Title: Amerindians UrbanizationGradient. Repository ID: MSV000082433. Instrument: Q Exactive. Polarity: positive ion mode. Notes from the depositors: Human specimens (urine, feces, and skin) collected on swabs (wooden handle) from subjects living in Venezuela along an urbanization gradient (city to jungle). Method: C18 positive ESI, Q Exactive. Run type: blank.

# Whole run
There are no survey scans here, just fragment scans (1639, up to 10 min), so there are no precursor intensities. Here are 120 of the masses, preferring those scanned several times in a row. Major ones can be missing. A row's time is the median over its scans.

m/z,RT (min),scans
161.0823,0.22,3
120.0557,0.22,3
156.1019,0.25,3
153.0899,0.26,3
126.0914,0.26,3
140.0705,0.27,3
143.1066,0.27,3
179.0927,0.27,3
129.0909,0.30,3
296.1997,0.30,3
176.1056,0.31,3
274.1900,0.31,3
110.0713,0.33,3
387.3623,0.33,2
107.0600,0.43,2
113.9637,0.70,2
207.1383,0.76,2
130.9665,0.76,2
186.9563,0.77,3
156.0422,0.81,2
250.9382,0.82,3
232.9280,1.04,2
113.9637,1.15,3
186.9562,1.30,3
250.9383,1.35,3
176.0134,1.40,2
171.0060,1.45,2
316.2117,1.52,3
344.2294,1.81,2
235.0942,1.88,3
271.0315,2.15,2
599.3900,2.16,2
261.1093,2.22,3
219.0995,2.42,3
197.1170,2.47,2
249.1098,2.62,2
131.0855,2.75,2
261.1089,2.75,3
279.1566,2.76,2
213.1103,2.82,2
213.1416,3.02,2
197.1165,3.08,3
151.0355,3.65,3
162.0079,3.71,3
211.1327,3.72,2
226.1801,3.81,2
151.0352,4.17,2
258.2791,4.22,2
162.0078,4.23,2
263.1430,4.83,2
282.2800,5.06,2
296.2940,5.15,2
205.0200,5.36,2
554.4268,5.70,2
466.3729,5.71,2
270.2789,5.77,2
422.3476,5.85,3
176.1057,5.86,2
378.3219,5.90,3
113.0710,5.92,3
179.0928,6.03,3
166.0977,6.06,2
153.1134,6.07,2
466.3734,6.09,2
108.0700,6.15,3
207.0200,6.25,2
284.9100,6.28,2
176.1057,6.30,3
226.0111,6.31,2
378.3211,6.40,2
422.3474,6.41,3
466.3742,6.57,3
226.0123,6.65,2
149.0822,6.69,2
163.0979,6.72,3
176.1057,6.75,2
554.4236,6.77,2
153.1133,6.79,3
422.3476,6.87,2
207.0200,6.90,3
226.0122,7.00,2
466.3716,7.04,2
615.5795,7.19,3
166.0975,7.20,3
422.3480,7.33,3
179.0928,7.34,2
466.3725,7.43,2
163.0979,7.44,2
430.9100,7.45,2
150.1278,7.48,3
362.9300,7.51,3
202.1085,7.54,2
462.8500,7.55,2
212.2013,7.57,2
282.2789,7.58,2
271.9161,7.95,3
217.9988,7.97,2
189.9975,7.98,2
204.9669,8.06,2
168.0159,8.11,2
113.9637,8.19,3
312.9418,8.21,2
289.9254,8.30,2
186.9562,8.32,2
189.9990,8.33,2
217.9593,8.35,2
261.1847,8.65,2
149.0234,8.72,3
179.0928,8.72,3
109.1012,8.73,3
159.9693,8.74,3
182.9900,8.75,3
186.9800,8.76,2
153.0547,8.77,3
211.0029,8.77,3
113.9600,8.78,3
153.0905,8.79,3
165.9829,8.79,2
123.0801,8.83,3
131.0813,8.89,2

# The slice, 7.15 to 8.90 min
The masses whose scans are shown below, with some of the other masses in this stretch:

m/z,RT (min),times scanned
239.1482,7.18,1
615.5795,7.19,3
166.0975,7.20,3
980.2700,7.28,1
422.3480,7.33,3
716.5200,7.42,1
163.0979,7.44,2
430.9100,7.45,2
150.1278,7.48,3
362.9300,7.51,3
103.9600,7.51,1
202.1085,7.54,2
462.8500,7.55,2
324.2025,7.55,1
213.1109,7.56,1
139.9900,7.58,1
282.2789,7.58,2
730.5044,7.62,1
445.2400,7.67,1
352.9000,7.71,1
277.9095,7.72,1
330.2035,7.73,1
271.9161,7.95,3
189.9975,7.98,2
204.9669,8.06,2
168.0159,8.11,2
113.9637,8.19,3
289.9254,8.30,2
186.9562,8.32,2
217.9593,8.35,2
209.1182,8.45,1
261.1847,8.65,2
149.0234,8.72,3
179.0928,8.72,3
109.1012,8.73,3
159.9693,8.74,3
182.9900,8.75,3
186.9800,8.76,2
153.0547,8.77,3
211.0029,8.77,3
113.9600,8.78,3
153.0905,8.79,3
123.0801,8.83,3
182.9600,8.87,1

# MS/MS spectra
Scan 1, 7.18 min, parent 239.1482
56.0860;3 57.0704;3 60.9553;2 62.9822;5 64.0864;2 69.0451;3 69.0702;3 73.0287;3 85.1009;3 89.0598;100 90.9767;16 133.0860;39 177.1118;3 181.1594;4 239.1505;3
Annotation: [M+H]+ of C10H22O6, probably pentaethylene glycol, OCCOCCOCCOCCOCCO. Class: Organooxygen compounds.
Annotated peaks: 239.1505 = precursor; 133.0860 = C6H13O3+; 89.0598 = C4H9O2+
Structure candidates for C10H22O6 [M+H]+, most likely first: pentaethylene glycol, OCCOCCOCCOCCOCCO: 88%; something else: 12%

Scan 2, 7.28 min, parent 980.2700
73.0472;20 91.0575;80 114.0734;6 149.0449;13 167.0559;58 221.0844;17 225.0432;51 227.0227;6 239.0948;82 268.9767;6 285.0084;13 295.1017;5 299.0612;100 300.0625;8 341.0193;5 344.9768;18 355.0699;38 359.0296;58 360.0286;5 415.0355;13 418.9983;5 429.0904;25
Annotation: Reads as siloxane background ion.

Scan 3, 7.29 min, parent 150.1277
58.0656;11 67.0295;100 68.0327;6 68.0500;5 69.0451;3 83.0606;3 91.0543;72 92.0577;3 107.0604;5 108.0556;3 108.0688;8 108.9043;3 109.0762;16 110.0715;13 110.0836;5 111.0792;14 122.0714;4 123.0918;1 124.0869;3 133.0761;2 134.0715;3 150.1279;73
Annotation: The ion is C10H16N+.

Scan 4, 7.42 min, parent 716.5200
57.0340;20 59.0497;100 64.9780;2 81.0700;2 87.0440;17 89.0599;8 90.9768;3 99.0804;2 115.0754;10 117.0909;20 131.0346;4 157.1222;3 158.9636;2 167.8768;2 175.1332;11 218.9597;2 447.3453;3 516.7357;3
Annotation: Formula candidates: C41H70N3O7+, score 0.26; C39H75NO8P+, score 0.19. Small ions: 115.0754 C6H11O2+, 89.0599 C4H9O2+, 87.0440 C4H7O2+, 59.0497 C3H7O+, 57.0340 C3H5O+.

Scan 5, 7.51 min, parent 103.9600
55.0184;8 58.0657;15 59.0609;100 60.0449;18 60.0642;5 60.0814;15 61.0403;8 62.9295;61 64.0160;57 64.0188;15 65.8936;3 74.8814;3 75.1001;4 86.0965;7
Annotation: Reads as inorganic or metal-containing ion. A better scan would help confirm this.

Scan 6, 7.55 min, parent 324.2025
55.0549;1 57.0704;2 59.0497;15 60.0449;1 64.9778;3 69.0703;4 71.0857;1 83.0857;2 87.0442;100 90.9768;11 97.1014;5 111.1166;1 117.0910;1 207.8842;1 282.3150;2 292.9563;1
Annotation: Ion C14H30NO7+, likely [M+NH4]+ of C14H26O7; structure open.
Annotated peaks: 97.1014 = C7H13+; 87.0442 = C4H7O2+; 69.0703 = C5H9+; 59.0497 = C3H7O+

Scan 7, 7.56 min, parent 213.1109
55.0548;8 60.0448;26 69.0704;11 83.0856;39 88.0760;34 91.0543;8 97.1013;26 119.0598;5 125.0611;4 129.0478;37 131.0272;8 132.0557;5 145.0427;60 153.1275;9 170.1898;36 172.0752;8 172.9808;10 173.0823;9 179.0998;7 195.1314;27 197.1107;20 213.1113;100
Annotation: Tentative composition C11H17O4+. Possibly formed in the source.

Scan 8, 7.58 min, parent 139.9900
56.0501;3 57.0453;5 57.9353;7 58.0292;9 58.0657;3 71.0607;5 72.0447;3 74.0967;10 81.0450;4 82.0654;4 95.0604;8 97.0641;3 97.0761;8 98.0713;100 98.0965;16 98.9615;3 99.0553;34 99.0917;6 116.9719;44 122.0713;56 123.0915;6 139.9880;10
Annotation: Reads as inorganic or metal-containing ion. A better scan would help confirm this.

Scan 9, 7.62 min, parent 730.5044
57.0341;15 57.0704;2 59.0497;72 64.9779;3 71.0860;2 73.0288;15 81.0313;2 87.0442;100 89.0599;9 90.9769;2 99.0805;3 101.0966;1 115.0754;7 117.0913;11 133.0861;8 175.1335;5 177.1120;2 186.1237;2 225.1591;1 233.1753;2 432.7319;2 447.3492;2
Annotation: Formula candidates: C46H68NO6+, score 0.30; C39H73NO9P+, score 0.12. Small ions: 133.0861 C6H13O3+, 117.0913 C6H13O2+, 115.0754 C6H11O2+, 89.0599 C4H9O2+, 87.0442 C4H7O2+, 73.0288 C3H5O2+, 59.0497 C3H7O+, 57.0341 C3H5O+.

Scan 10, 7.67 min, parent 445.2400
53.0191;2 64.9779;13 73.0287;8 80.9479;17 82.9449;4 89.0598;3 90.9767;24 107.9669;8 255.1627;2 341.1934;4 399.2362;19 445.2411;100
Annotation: Losses from the precursor: CH2O2 to 399.2362. Small ions: 89.0598 C4H9O2+, 73.0287 C3H5O2+.

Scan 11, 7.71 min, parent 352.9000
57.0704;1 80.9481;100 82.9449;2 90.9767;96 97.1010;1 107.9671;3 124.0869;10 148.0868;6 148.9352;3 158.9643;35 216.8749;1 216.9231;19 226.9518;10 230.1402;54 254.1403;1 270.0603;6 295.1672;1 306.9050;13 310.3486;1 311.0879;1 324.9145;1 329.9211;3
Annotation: Reads as inorganic or metal-containing ion. A better scan would help confirm this.

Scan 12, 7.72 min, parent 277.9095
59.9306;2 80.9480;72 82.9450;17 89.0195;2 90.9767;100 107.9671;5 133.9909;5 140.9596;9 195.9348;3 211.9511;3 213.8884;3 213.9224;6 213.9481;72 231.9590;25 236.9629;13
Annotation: Reads as inorganic or metal-containing ion.

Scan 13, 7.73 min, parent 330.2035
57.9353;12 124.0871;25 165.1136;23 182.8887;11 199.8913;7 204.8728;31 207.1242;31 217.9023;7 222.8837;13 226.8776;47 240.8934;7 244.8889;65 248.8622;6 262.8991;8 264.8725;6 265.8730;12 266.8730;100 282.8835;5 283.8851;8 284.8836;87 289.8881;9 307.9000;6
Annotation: Small ions: 165.1136 C8H13N4+, 124.0871 C6H10N3+.

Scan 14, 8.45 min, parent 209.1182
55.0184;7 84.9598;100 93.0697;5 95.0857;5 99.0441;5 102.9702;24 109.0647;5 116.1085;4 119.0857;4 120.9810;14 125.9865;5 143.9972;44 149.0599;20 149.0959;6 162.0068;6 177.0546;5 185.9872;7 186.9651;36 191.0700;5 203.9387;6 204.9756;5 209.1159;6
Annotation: Tentative composition C12H17O3+. A better scan would help confirm this. Some main peaks are unassigned, so the spectrum may be mixed.

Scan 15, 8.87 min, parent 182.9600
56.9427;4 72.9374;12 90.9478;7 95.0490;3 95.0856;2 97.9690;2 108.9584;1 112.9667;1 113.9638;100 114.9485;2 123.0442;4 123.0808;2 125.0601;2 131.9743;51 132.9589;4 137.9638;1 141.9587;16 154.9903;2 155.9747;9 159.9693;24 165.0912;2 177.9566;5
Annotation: Reads as inorganic or metal-containing ion.

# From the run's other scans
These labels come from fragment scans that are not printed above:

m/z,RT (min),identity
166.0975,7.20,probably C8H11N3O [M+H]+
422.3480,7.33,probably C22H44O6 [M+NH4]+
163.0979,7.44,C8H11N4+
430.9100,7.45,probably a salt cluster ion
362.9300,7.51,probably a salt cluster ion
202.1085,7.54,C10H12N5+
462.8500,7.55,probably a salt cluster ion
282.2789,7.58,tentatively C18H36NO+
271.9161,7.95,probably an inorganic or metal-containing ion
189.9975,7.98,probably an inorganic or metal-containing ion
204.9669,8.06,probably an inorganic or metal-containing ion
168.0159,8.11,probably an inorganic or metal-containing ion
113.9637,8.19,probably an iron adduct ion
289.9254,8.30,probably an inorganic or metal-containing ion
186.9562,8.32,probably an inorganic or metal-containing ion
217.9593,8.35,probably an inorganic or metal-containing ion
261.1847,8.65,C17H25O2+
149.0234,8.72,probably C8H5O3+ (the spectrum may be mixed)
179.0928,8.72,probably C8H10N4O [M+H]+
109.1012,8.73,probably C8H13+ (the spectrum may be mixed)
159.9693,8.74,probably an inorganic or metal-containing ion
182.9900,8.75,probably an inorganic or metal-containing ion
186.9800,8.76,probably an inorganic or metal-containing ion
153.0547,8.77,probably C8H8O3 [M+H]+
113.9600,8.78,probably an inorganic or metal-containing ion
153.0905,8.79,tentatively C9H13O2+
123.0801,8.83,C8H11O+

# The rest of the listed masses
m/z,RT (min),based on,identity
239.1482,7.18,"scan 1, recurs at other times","likely pentaethylene glycol, C10H22O6 [M+H]+, usually a lab contaminant (perhaps background, or a peak's tail)"
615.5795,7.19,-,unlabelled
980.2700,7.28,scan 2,probably a siloxane background ion
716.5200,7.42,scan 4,unlabelled
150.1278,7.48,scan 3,probably C10H16N+
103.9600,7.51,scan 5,probably an inorganic or metal-containing ion
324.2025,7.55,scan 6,probably C14H26O7 [M+NH4]+
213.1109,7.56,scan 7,tentatively C11H17O4+
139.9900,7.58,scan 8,probably an inorganic or metal-containing ion
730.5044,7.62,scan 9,unlabelled
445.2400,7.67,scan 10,unlabelled
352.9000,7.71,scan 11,probably an inorganic or metal-containing ion
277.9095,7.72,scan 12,probably an inorganic or metal-containing ion
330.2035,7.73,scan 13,unlabelled
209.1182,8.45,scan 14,tentatively C12H17O3+ (the spectrum may be mixed)
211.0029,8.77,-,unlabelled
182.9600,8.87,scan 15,probably an inorganic or metal-containing ion